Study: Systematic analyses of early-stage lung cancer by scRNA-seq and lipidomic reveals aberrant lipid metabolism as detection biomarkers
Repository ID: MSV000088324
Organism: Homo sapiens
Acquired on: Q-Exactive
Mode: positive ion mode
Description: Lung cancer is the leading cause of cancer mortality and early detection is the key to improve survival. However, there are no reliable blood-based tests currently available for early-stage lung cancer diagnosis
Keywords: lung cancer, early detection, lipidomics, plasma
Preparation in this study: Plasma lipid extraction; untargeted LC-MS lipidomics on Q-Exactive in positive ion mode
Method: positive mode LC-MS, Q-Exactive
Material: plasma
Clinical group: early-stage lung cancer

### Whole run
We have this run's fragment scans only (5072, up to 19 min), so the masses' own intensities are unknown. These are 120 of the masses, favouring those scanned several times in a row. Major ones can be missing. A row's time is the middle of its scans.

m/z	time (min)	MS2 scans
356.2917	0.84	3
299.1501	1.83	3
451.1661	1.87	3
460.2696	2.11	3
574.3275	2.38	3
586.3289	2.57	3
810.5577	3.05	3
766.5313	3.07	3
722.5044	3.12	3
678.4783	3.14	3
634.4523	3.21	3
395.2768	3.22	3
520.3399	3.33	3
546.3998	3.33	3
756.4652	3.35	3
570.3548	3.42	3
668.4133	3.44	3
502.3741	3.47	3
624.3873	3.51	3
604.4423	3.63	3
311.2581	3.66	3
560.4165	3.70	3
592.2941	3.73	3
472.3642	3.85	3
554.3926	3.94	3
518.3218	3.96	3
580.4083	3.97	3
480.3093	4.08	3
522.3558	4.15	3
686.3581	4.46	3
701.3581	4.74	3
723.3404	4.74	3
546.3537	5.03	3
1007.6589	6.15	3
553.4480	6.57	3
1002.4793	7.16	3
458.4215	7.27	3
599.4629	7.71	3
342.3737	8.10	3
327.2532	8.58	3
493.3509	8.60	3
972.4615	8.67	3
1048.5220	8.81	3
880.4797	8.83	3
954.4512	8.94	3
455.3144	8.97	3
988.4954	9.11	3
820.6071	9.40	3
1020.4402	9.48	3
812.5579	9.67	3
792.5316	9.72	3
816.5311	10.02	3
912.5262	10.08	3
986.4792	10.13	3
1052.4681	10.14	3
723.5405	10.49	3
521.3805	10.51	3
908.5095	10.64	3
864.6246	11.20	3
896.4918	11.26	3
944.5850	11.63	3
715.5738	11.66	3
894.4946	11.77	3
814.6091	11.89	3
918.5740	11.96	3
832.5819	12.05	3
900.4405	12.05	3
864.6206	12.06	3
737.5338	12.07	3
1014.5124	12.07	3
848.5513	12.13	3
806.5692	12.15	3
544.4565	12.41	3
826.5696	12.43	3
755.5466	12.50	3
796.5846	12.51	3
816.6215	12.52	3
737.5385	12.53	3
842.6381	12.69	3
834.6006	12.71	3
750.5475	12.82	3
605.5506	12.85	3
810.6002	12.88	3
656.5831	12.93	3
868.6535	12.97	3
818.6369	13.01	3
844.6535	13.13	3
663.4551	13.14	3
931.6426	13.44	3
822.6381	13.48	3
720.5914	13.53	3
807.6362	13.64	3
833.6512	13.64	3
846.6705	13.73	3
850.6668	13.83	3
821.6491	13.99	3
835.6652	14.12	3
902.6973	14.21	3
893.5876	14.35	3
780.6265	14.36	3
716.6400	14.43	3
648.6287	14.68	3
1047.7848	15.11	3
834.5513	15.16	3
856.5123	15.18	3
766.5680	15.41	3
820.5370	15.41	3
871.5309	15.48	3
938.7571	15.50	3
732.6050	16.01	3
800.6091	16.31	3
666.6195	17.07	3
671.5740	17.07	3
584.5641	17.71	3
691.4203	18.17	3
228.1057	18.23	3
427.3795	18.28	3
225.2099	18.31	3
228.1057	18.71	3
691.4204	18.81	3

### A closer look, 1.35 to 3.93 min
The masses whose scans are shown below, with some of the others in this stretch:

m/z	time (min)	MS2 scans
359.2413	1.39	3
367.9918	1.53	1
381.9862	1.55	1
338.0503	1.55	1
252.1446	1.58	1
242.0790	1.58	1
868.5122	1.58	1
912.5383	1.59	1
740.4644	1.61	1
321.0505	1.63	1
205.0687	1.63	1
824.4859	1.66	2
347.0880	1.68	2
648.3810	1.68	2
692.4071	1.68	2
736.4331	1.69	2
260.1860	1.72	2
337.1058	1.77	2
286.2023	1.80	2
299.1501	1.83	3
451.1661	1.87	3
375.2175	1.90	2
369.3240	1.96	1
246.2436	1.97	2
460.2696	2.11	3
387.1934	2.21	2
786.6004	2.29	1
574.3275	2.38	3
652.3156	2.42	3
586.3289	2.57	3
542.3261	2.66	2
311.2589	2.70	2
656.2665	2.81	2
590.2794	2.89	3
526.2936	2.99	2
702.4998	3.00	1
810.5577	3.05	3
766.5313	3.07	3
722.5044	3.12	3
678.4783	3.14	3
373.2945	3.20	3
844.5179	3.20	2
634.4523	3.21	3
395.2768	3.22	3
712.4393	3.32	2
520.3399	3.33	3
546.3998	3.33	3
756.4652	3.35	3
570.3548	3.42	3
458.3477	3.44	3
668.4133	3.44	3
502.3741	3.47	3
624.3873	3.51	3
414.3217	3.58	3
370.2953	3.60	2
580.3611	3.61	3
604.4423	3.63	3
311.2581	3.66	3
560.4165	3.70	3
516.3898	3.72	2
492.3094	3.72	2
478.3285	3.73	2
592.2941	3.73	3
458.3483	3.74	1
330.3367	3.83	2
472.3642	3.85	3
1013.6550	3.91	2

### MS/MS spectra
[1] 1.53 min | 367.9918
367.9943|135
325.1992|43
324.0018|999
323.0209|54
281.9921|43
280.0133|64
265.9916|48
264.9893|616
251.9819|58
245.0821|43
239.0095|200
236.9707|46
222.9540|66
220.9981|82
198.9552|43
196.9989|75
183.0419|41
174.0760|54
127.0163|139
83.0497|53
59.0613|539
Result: Likely metal adduct ion. A better scan would help confirm this.

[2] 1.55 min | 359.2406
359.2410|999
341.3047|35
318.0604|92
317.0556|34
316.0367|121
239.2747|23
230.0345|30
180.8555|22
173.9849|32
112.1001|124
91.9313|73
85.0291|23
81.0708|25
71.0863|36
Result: Ion formula C17H36NaO6+; adduct and structure open. This ion alone may not settle the call.

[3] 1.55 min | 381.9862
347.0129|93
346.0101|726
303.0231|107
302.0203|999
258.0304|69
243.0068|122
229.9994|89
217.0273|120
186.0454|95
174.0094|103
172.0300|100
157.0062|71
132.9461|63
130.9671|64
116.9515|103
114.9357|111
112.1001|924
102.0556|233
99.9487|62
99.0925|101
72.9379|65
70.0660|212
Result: Likely iron adduct ion: FeC13H12NO9+.

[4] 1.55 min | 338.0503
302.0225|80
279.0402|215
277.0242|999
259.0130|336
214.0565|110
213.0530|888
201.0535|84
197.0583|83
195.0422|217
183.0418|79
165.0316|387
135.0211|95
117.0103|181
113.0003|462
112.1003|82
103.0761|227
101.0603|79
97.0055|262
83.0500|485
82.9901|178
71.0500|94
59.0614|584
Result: Likely metal adduct ion.

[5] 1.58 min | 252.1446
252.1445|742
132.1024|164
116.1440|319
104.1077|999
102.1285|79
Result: Ion C10H22NO6+, likely [M]+ of C10H22NO6; structure open. A better scan would help confirm this.
Candidates for C10H22NO6 [M]+, with the chance of each:
C[N+](C)(C)CCOC(=O)C(O)C(O)C(O)CO (in silico): 0.14
none of these: 0.86
Fragment ions:
252.1445: precursor
132.1024: C6H14NO2+
116.1440: C7H18N+
104.1077: C5H14NO+
102.1285: C6H16N+

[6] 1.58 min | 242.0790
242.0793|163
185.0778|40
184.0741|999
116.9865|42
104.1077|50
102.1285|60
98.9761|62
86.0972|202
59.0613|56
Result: Best ion formula, uncertain: C7H17NO6P+.
Candidates for C7H17NO6P [M+H]+, with the chance of each:
C[N+](C)(C)CCOP(=O)(O)OCC(=O)O: 0.38
none of these: 0.62
Fragment ions:
242.0793: precursor
104.1077: C5H14NO+
102.1285: C6H16N+
86.0972: C5H12N+

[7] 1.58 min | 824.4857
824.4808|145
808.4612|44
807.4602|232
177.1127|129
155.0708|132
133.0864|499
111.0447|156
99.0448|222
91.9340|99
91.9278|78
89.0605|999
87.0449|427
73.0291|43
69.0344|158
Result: Best ion formula, uncertain: C36H74NO19+.
Candidates for C36H70O19 [M+NH4]+, with the chance of each:
OCCOCCOCCOCCOCCOCCOCCOCCOC1COC2C(OCCOCCOCCOCCOCCOCCOCCO)COC12 (in silico): 0.09
OCCOCCOCCOCCOCCOCCOCCOCCOCCOC1COC2C(OCCOCCOCCOCCOCCOCCO)COC12 (in silico): 0.03
none of these: 0.88
Fragment ions:
824.4808: precursor
807.4602: C36H71O19+ (NH3 lost)
177.1127: C8H17O4+
155.0708: C8H11O3+
133.0864: C6H13O3+
111.0447: C6H7O2+
99.0448: C5H7O2+
89.0605: C4H9O2+
87.0449: C4H7O2+
73.0291: C3H5O2+
69.0344: C4H5O+

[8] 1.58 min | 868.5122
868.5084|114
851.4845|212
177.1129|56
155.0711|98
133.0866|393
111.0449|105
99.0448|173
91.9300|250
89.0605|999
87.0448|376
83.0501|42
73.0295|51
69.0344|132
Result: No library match. Formula: undetermined. Fragments with one fitting formula: 89.0605 C4H9O2+, 87.0448 C4H7O2+, 73.0295 C3H5O2+. Commonly read as 89.0605 (polyethylene glycol unit), though other structures fit.

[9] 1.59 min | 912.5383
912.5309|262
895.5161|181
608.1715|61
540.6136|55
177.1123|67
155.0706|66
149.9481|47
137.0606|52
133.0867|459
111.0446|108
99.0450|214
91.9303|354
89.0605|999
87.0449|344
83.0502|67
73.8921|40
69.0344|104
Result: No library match. Formula: undetermined. Losses from the precursor: NH3 to 895.5161. Fragments with one fitting formula: 89.0605 C4H9O2+, 87.0449 C4H7O2+, 83.0502 C5H7O+. Commonly read as 89.0605 (polyethylene glycol unit), though other structures fit.

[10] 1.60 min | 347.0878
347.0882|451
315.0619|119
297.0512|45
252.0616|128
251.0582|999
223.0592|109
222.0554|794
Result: Tentatively COC(=O)c1c(C)nc(CO)c(C(=O)O)c1-c1ccccc1[N+](=O)[O-] or a related isomer (C16H14N2O7, [M+H]+).
Candidates for C16H14N2O7 [M+H]+, with the chance of each:
COC(=O)c1c(C)nc(CO)c(C(=O)O)c1-c1ccccc1[N+](=O)[O-]: 0.35
COC(=O)c1c(C)nc(CO)c(C(=O)O)c1-c1cccc([N+](=O)[O-])c1 (in silico): 0.04
none of these: 0.61
Fragment ions:
347.0882: precursor
315.0619: C15H11N2O6+ (CH4O lost)
297.0512: C15H9N2O5+
251.0582: C12H11O6+ (C4H4N2O lost)
222.0554: C14H8NO2+

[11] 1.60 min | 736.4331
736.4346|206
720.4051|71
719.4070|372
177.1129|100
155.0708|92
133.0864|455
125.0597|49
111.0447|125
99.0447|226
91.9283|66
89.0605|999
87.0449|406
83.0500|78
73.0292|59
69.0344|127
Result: Ion C32H66NO17+, likely [M+NH4]+ of C32H62O17; structure open.
Candidates for C32H62O17 [M+NH4]+, with the chance of each:
OCCOCCOCCOCCOCCOCCOCCOC1COC2C(OCCOCCOCCOCCOCCOCCO)COC12 (in silico): 0.12
none of these: 0.88
Fragment ions:
736.4346: precursor
720.4051: C31H62NO17+ (CH4 lost)
719.4070: C32H63O17+ (NH3 lost)
177.1129: C8H17O4+
155.0708: C8H11O3+
133.0864: C6H13O3+
125.0597: C7H9O2+
111.0447: C6H7O2+
99.0447: C5H7O2+
89.0605: C4H9O2+
87.0449: C4H7O2+
83.0500: C5H7O+
73.0292: C3H5O2+
69.0344: C4H5O+

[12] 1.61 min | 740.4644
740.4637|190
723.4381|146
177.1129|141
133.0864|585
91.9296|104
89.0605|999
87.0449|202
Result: [M+NH4]+ of C32H66O17, probably HO-PEG16-OH, OCCOCCOCCOCCOCCOCCOCCOCCOCCOCCOCCOCCOCCOCCOCCOCCO.
Candidates for C32H66O17 [M+NH4]+, with the chance of each:
HO-PEG16-OH, OCCOCCOCCOCCOCCOCCOCCOCCOCCOCCOCCOCCOCCOCCOCCOCCO: 0.82
none of these: 0.18
Fragment ions:
740.4637: precursor
723.4381: C32H67O17+ (NH3 lost)
177.1129: C8H17O4+
133.0864: C6H13O3+
89.0605: C4H9O2+
87.0449: C4H7O2+

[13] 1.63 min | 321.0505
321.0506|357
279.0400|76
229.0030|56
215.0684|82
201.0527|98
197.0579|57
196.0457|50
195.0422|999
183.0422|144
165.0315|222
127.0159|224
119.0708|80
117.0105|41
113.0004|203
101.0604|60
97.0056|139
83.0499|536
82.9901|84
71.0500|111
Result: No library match. Formula candidates: C8H19O9P2+ 0.36. Fragments with one fitting formula: 119.0708 C5H11O3+.

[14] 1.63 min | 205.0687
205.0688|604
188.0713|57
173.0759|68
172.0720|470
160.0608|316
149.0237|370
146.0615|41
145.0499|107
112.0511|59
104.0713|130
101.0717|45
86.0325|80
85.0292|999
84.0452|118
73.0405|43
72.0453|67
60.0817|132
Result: Ion formula C6H14NaO6+; adduct and structure open. A better scan would help confirm this.

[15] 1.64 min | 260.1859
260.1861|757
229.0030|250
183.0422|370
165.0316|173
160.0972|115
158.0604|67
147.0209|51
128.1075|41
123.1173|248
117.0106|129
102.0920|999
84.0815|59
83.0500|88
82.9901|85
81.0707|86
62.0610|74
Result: Best ion formula, uncertain: C13H26NO4+.
Fragment ions:
260.1861: precursor
160.0972: C7H14NO3+
128.1075: C7H14NO+
123.1173: C9H15+
102.0920: C5H12NO+
84.0815: C5H10N+
83.0500: C5H7O+
81.0707: C6H9+
62.0610: C2H8NO+

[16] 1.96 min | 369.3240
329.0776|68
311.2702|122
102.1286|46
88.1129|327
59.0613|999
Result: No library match. Formula candidates: C25H41N2+ 0.31. Fragments with one fitting formula: 88.1129 C5H14N+, 59.0613 C2H7N2+.

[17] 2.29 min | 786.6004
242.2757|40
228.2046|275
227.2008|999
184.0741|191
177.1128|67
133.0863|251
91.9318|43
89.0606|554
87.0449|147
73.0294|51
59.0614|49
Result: Best ion formula, uncertain: C44H85NO8P+. A better scan would help confirm this.
Fragment ions:
227.2008: C14H27O2+
87.0449: C4H7O2+
73.0294: C3H5O2+

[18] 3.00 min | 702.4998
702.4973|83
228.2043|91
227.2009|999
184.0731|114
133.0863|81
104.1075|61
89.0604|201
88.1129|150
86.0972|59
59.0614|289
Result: Likely CCCCCCCCCCCC(=O)OCCOCCOCCOCCOCCOCCOCCOCCOCCOCCOCCO or a close isomer (C34H68O13, [M+NH4]+). Likely class: Fatty Acyls.
Fragment ions:
702.4973: precursor
227.2009: C14H27O2+
133.0863: C6H13O3+
89.0604: C4H9O2+

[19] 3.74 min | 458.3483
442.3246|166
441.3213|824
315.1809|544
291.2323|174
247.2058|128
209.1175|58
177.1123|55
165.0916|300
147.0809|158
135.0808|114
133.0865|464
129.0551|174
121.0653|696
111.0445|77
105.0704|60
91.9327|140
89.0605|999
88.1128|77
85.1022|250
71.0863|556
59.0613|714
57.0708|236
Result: Tentatively CCCCCCC(C)(C)c1ccc(OCCOCCOCCOCCOCCO)cc1 or a related isomer (C25H44O6, [M+NH4]+).
Candidates for C25H44O6 [M+NH4]+, with the chance of each:
CCCCCCC(C)(C)c1ccc(OCCOCCOCCOCCOCCO)cc1: 0.19
CCCCCCCCCc1ccc(OCCOCCOCCOCCOCCO)cc1: 0.16
none of these: 0.65
Fragment ions:
441.3213: C25H45O6+ (NH3 lost)
315.1809: C16H27O6+
247.2058: C17H27O+
209.1175: C12H17O3+
165.0916: C10H13O2+
147.0809: C10H11O+
135.0808: C9H11O+
129.0551: C6H9O3+
121.0653: C8H9O+
111.0445: C6H7O2+
105.0704: C8H9+
85.1022: C6H13+
71.0863: C5H11+
57.0708: C4H9+

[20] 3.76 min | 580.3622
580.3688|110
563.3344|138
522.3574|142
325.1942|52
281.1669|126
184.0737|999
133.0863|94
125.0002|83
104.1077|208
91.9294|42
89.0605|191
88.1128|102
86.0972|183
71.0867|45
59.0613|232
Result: Ion C28H55NO9P+, likely [M+H]+ of C28H54NO9P; structure open.
Fragment ions:
580.3688: precursor
563.3344: C28H52O9P+ (NH3 lost)
522.3574: C26H53NO7P+ (C2H2O2 lost)
133.0863: C6H13O3+
125.0002: C2H6O4P+
104.1077: C5H14NO+
89.0605: C4H9O2+
88.1128: C5H14N+
86.0972: C5H12N+
71.0867: C5H11+

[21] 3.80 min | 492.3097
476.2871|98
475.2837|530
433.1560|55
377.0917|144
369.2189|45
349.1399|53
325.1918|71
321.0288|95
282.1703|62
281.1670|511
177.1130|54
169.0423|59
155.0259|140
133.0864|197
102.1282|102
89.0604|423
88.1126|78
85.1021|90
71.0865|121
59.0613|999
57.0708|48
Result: Best ion formula, uncertain: C25H47ClNO6+. Much of the strong signal is not assigned to this ion.

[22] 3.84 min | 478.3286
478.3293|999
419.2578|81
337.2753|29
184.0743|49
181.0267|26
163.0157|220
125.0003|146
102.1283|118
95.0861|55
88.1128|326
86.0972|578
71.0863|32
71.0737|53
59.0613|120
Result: Likely the lipid LPC 16:0 (C24H50NO7P, [M+H-H2O]+).
Fragment ions:
478.3293: precursor
419.2578: C21H40O6P+ (C3H9N lost)
337.2753: C21H37O3+
181.0267: C5H10O5P+
163.0157: C5H8O4P+
125.0003: C2H6O4P+
102.1283: C6H16N+
95.0861: C7H11+
88.1128: C5H14N+
86.0972: C5H12N+
71.0863: C5H11+

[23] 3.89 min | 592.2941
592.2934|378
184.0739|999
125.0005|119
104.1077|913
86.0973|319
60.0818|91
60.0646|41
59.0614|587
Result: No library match. Formula: undetermined. Fragments with one fitting formula: 104.1077 C5H14NO+, 86.0973 C5H12N+, 60.0818 C3H10N+, 59.0614 C2H7N2+. Commonly read as 104.1077 (choline), though other structures fit.

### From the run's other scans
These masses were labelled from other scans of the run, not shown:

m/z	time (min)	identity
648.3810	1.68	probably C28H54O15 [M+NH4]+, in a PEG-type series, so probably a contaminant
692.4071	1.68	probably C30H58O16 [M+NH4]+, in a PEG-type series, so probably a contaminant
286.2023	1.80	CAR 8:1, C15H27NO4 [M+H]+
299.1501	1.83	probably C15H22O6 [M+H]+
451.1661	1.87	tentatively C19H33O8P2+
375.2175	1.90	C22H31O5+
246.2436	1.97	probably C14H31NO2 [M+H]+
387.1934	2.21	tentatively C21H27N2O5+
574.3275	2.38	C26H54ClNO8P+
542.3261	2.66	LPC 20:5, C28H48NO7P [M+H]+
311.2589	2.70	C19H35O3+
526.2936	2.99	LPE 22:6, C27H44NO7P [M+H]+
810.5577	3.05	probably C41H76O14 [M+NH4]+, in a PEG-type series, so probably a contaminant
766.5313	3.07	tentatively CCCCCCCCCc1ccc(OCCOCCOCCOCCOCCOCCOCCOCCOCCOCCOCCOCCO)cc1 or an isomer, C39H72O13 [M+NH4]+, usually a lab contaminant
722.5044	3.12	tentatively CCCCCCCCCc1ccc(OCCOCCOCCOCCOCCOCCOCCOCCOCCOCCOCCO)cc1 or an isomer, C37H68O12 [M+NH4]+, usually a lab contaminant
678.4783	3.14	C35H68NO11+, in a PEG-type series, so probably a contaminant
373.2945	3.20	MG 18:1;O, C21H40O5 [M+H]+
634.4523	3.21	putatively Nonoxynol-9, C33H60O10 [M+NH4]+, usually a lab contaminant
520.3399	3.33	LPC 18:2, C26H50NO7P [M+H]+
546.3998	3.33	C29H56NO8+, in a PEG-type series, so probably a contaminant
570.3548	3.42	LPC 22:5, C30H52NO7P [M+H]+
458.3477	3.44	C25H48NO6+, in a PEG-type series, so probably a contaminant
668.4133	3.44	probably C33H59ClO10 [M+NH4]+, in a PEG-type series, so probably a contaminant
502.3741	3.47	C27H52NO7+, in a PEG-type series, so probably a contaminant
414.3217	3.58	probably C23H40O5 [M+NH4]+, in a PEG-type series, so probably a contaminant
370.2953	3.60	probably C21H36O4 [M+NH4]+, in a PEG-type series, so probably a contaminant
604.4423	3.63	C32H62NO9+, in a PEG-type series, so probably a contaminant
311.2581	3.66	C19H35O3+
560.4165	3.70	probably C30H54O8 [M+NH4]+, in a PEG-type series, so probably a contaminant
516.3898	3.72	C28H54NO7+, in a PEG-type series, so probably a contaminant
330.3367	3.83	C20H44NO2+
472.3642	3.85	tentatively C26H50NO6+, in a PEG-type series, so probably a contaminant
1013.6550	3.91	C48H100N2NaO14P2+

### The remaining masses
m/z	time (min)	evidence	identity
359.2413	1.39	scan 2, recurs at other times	probably C17H36NaO6+ (perhaps background, or a peak's tail)
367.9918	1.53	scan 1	probably a metal adduct ion
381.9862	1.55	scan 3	probably an iron adduct ion
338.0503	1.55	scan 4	probably a metal adduct ion
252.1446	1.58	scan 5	probably C10H22NO6 [M]+
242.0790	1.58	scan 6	tentatively C7H17NO6P+
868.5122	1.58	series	probably a PEG-type polymer or detergent, one of a series with steps of C2H4O
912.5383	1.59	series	probably a PEG-type polymer or detergent, one of a series with steps of C2H4O
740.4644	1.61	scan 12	likely HO-PEG16-OH, C32H66O17 [M+NH4]+, usually a lab contaminant
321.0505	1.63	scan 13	no label
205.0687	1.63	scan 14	probably C6H14NaO6+
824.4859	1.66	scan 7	tentatively C36H74NO19+, in a PEG-type series, so probably a contaminant
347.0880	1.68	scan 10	tentatively COC(=O)c1c(C)nc(CO)c(C(=O)O)c1-c1ccccc1[N+](=O)[O-] or an isomer, C16H14N2O7 [M+H]+
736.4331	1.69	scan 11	probably C32H62O17 [M+NH4]+, in a PEG-type series, so probably a contaminant
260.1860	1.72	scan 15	tentatively C13H26NO4+
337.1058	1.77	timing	probably [M+K]+ of the molecule that gives 299.1501 (C15H22O6)
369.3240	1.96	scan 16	no label
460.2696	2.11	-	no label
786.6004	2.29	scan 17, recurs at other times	tentatively C44H85NO8P+ (perhaps background, or a peak's tail)
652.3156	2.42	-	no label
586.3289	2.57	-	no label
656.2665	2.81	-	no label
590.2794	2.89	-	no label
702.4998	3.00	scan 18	likely CCCCCCCCCCCC(=O)OCCOCCOCCOCCOCCOCCOCCOCCOCCOCCOCCO or an isomer, C34H68O13 [M+NH4]+, usually a lab contaminant
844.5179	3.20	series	probably a PEG-type polymer or detergent, one of a series with steps of C2H4O
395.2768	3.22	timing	probably [M+Na]+ of the molecule that gives 373.2945 (MG 18:1;O)
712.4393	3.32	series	probably a PEG-type polymer or detergent, one of a series with steps of C2H4O
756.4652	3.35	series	probably a PEG-type polymer or detergent, one of a series with steps of C2H4O
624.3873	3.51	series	probably a PEG-type polymer or detergent, one of a series with steps of C2H4O
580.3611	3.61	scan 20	probably C28H54NO9P [M+H]+, in a PEG-type series, so probably a contaminant
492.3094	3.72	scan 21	tentatively C25H47ClNO6+ (the spectrum may be mixed), in a PEG-type series, so probably a contaminant
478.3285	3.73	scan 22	likely LPC 16:0, C24H50NO7P [M+H-H2O]+
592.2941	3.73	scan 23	no label
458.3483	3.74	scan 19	tentatively CCCCCCC(C)(C)c1ccc(OCCOCCOCCOCCOCCO)cc1 or an isomer, C25H44O6 [M+NH4]+, usually a lab contaminant

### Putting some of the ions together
- At 1.83 min, 2 masses probably come from one molecule, C15H22O6: 299.1501 [M+H]+ and 337.1058 [M+K]+.
- At 3.20 min, 2 masses probably come from one molecule, MG 18:1;O (C21H40O5): 373.2945 [M+H]+ and 395.2768 [M+Na]+.